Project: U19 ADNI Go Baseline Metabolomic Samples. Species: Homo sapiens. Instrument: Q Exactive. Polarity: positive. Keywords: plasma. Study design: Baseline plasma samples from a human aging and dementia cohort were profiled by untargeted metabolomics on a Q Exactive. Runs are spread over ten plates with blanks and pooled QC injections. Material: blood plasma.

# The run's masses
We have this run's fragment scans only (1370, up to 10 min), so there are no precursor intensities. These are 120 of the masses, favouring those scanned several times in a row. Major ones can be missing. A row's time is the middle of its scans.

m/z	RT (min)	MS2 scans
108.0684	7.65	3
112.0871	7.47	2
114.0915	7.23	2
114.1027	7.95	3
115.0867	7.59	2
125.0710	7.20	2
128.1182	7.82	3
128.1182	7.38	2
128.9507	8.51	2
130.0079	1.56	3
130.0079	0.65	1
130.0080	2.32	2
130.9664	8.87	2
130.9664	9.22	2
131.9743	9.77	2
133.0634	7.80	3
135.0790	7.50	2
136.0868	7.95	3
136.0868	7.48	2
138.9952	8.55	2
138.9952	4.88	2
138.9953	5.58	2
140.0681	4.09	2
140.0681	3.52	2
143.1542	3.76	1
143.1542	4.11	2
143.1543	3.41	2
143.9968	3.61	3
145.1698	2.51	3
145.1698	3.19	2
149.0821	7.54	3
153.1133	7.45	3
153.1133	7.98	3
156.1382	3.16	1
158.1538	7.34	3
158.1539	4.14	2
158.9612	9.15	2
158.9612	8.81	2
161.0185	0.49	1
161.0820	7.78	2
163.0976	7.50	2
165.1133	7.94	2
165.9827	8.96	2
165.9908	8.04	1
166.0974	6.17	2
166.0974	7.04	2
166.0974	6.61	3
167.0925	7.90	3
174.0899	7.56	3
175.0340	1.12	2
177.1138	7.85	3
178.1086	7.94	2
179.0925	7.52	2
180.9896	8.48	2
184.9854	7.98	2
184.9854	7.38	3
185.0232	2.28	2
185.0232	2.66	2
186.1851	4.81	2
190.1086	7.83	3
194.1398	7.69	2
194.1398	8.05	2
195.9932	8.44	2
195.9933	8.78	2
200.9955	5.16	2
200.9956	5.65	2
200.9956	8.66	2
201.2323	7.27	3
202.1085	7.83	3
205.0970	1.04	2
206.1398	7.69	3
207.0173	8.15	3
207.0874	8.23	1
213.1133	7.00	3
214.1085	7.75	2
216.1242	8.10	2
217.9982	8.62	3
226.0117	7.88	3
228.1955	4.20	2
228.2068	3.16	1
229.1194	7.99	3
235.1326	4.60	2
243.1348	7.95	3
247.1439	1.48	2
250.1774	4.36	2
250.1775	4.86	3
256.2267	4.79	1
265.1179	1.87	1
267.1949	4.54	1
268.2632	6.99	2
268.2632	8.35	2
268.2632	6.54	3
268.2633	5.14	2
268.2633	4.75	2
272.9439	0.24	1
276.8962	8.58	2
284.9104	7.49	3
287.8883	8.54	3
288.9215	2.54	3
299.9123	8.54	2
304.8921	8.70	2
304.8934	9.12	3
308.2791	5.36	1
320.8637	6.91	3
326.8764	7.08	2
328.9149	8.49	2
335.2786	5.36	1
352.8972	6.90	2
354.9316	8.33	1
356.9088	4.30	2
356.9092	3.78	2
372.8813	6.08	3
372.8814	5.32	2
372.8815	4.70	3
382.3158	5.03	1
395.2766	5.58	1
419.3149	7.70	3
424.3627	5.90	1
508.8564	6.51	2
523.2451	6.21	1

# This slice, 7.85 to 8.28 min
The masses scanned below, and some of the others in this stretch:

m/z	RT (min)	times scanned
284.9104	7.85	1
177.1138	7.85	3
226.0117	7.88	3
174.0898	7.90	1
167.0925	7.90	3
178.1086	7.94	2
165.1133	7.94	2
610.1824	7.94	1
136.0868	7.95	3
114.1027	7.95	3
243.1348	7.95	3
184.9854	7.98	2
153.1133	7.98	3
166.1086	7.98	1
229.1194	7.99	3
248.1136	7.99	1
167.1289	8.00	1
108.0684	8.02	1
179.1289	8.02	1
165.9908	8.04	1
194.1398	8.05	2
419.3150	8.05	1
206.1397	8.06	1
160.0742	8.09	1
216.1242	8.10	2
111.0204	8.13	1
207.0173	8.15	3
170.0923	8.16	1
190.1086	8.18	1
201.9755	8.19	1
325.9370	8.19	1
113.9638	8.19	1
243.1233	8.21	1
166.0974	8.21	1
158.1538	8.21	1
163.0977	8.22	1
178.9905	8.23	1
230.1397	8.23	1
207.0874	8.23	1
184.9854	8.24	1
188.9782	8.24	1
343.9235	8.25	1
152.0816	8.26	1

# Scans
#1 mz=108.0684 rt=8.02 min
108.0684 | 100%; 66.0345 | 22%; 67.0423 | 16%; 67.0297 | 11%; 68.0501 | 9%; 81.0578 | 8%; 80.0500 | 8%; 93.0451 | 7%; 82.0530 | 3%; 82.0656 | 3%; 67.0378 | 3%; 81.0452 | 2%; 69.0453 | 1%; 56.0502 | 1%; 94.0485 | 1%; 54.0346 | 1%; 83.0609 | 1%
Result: Losses from the precursor: HCN to 81.0578. Fragments with one fitting formula: 93.0451 C5H5N2+.

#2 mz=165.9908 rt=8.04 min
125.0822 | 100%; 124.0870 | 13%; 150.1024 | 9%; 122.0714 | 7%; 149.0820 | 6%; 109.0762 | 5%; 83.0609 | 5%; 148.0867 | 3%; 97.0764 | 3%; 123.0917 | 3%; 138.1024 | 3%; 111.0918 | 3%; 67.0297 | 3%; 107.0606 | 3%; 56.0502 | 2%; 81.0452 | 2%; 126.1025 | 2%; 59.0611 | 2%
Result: No annotation.

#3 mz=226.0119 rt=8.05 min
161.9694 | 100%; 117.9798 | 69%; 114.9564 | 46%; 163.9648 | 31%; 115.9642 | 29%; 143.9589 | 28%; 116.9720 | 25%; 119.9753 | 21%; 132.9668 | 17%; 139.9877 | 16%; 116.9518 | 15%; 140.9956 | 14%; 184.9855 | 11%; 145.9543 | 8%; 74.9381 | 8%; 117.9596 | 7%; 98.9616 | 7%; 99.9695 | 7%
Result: Reads as inorganic or metal-containing ion. Confidence 0.80.

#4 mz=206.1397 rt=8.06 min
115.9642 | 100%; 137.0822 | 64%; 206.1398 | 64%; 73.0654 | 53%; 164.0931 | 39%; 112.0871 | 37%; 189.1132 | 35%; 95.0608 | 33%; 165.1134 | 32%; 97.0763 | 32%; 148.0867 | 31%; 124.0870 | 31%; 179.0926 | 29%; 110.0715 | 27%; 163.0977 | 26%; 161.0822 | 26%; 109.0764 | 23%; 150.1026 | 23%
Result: Tentative composition C10H16N5+. Confidence 0.68.
Peak assignments:
  m/z 95.0608 C5H7N2+
  m/z 97.0763 C5H9N2+
  m/z 109.0764 C6H9N2+ (loss of C4H7N3)
  m/z 110.0715 C5H8N3+ (loss of C5H8N2)
  m/z 112.0871 C5H10N3+ (loss of C5H6N2)
  m/z 124.0870 C6H10N3+ (loss of C4H6N2)
  m/z 137.0822 C6H9N4+ (loss of C4H7N)
  m/z 148.0867 C8H10N3+ (loss of C2H6N2)
  m/z 150.1026 C8H12N3+ (loss of C2H4N2)
  m/z 161.0822 C8H9N4+ (loss of C2H7N)
  m/z 163.0977 C8H11N4+ (loss of C2H5N)
  m/z 164.0931 C7H10N5+ (loss of C3H6)
  m/z 165.1134 C8H13N4+ (loss of C2H3N)
  m/z 189.1132 C10H13N4+ (loss of NH3)
  m/z 206.1398 C10H16N5+ precursor

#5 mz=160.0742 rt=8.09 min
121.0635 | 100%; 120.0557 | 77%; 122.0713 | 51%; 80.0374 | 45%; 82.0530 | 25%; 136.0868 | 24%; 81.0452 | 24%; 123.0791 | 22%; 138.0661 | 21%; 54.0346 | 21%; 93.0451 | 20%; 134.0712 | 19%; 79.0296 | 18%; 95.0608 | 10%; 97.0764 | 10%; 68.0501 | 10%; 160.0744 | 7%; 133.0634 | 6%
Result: Fragments with one fitting formula: 120.0557 C6H6N3+, 97.0764 C5H9N2+, 95.0608 C5H7N2+, 93.0451 C5H5N2+.

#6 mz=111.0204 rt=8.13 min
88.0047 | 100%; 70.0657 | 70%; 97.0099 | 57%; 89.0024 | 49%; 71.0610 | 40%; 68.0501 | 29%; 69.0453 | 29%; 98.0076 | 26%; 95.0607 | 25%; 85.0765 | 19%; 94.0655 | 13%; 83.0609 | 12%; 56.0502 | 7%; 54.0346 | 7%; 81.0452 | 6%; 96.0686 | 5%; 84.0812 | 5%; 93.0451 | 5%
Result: Not annotated.

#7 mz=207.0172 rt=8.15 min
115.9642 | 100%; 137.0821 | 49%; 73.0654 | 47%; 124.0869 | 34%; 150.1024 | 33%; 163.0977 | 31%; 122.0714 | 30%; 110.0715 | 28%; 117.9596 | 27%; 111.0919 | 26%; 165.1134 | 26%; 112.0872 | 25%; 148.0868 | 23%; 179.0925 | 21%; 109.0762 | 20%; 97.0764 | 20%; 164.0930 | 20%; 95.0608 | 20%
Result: Reads as inorganic or metal-containing ion. A better scan would help confirm this. Confidence 0.78.

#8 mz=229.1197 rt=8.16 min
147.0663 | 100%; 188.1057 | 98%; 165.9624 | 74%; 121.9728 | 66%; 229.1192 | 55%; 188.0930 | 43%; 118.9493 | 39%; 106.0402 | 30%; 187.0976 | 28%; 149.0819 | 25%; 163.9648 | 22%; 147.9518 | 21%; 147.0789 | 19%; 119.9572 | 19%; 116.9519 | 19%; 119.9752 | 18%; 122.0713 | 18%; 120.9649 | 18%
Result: Tentative composition C11H13N6+. This spectrum alone may not be enough to confirm it. Confidence 0.68.
Peak assignments:
  m/z 106.0402 C5H4N3+
  m/z 122.0713 C6H8N3+
  m/z 147.0663 C7H7N4+ (loss of C4H6N2)
  m/z 147.0789 C8H9N3+•
  m/z 149.0819 C7H9N4+ (loss of C4H4N2)
  m/z 187.0976 C10H11N4+ (loss of CH2N2)
  m/z 188.0930 C9H10N5+ (loss of C2H3N)
  m/z 188.1057 C10H12N4+•
  m/z 229.1192 C11H13N6+ precursor

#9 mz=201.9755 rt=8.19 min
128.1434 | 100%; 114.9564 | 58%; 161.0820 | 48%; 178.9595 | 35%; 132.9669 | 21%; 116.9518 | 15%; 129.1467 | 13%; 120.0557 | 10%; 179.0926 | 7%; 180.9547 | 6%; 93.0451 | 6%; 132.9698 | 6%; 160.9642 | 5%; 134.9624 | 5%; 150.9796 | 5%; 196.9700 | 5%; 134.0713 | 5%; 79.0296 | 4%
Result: Reads as inorganic or metal-containing ion. A better scan would help confirm this. Confidence 0.78.

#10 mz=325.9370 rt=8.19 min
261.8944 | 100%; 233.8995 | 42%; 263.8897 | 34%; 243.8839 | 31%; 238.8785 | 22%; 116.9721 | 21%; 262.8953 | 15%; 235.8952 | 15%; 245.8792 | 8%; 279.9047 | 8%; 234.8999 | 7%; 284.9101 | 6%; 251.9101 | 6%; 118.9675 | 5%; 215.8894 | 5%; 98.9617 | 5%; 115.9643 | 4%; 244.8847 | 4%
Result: Reads as inorganic or metal-containing ion. Confidence 0.80.

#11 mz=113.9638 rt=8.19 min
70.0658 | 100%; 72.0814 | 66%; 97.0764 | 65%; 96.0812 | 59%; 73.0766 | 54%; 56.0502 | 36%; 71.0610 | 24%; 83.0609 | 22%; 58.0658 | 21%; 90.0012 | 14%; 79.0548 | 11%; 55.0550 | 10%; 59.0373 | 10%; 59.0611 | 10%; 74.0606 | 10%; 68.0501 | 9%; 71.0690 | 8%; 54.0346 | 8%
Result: No annotation.

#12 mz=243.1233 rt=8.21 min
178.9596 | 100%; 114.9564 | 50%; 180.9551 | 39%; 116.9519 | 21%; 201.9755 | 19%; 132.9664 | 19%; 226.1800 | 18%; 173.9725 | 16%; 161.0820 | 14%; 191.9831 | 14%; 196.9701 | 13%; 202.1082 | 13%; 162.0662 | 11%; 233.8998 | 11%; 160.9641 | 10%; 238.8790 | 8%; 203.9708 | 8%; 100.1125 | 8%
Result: Fragments with one fitting formula: 161.0820 C8H9N4+, 100.1125 C6H14N+.

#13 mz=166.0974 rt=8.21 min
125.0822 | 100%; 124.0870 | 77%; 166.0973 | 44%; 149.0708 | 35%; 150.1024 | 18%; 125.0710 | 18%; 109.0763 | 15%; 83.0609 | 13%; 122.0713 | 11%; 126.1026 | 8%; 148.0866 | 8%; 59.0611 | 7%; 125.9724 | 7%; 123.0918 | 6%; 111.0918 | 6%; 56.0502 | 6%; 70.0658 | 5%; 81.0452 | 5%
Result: C8H12N3O+; most likely C8H11N3O as [M+H]+. No structure assigned. Confidence 0.81.
Peak assignments:
  m/z 56.0502 C3H6N+
  m/z 59.0611 C2H7N2+
  m/z 70.0658 C4H8N+ (loss of C4H4N2O)
  m/z 81.0452 C4H5N2+ (loss of C4H7NO)
  m/z 83.0609 C4H7N2+ (loss of C4H5NO)
  m/z 109.0763 C6H9N2+ (loss of C2H3NO)
  m/z 111.0918 C6H11N2+ (loss of C2HNO)
  m/z 122.0713 C6H8N3+ (loss of C2H4O)
  m/z 123.0918 C7H11N2+ (loss of HNCO)
  m/z 124.0870 C6H10N3+ (loss of C2H2O)
  m/z 125.0710 C6H9N2O+ (loss of C2H3N)
  m/z 148.0866 C8H10N3+ (loss of H2O)
  m/z 149.0708 C8H9N2O+ (loss of NH3)
  m/z 166.0973 C8H12N3O+ precursor

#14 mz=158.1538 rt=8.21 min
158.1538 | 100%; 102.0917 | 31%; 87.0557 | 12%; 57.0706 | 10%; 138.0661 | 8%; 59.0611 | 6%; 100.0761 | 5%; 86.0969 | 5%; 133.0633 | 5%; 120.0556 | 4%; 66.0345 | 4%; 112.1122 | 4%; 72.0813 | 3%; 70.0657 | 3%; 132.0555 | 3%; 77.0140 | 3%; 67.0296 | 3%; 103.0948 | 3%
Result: C9H20NO+; most likely C9H19NO as [M+H]+. No structure assigned. Confidence 0.86.
Peak assignments:
  m/z 57.0706 C4H9+
  m/z 70.0657 C4H8N+ (loss of C5H12O)
  m/z 72.0813 C4H10N+ (loss of C5H10O)
  m/z 86.0969 C5H12N+ (loss of C4H8O)
  m/z 100.0761 C5H10NO+ (loss of C4H10)
  m/z 102.0917 C5H12NO+ (loss of C4H8)
  m/z 112.1122 C7H14N+ (loss of C2H6O)
  m/z 158.1538 C9H20NO+ precursor

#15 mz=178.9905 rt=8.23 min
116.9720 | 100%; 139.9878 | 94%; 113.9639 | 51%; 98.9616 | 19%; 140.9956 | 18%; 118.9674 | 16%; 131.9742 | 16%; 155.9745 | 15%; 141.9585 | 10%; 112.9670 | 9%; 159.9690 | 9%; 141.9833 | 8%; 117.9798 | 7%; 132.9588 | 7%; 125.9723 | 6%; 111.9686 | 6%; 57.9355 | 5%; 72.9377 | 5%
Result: Reads as inorganic or metal-containing ion. Confidence 0.80.

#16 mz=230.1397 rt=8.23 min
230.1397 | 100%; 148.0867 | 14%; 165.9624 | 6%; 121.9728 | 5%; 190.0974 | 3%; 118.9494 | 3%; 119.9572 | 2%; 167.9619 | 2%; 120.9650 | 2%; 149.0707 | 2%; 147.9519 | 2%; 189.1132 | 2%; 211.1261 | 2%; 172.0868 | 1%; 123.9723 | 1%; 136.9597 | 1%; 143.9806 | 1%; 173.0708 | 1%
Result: Composition C12H16N5+; not identified further. A better scan would help confirm this.

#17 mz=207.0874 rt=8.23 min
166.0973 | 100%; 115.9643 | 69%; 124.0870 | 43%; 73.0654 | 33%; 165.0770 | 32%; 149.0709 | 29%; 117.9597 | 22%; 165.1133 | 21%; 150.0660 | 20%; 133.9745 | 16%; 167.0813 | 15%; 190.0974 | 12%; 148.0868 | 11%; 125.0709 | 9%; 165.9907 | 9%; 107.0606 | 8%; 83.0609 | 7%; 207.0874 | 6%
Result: Losses from the precursor: C2H2O to 165.0770. Fragments with one fitting formula: 148.0868 C8H10N3+, 125.0709 C6H9N2O+, 124.0870 C6H10N3+, 107.0606 C6H7N2+, 83.0609 C4H7N2+.

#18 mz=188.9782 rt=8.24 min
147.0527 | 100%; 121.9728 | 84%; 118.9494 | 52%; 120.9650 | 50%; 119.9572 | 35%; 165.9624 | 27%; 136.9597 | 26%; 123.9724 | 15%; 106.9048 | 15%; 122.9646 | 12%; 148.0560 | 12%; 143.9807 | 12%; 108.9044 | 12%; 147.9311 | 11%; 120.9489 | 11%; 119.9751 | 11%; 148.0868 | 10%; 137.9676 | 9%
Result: Reads as inorganic or metal-containing ion. Confidence 0.80.

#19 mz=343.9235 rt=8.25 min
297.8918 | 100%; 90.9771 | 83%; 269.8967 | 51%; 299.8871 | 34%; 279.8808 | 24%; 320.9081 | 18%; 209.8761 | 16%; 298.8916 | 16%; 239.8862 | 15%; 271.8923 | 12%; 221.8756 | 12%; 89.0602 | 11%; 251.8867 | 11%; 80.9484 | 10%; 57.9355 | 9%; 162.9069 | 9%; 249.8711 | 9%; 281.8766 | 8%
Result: Reads as inorganic or metal-containing ion. Confidence 0.80.

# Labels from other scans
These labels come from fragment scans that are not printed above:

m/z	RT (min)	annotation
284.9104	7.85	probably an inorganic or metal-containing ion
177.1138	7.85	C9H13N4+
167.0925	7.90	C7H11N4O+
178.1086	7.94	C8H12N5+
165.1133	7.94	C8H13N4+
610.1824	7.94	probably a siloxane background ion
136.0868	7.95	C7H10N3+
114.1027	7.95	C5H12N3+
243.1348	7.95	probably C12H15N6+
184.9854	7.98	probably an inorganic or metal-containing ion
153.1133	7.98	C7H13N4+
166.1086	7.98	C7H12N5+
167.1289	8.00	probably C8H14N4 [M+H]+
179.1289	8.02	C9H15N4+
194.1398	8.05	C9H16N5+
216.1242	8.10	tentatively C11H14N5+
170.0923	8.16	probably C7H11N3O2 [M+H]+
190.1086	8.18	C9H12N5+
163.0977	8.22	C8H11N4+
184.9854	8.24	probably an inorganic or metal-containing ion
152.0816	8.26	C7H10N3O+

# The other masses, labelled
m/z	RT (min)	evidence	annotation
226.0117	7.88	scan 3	probably an inorganic or metal-containing ion
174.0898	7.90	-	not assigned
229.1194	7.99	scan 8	tentatively C11H13N6+
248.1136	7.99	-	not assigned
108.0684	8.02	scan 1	not assigned
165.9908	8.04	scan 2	not assigned
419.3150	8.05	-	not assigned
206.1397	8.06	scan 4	tentatively C10H16N5+
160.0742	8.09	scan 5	not assigned
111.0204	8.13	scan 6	not assigned
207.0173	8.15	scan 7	probably an inorganic or metal-containing ion
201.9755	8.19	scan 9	probably an inorganic or metal-containing ion
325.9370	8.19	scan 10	probably an inorganic or metal-containing ion
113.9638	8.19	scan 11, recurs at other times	not assigned (perhaps background, or a peak's tail)
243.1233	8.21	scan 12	not assigned
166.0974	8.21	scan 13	probably C8H11N3O [M+H]+
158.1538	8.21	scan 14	probably C9H19NO [M+H]+
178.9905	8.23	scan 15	probably an inorganic or metal-containing ion
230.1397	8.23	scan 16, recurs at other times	probably C12H16N5+ (perhaps background, or a peak's tail)
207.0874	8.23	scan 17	not assigned
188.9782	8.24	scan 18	probably an inorganic or metal-containing ion
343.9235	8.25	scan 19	probably an inorganic or metal-containing ion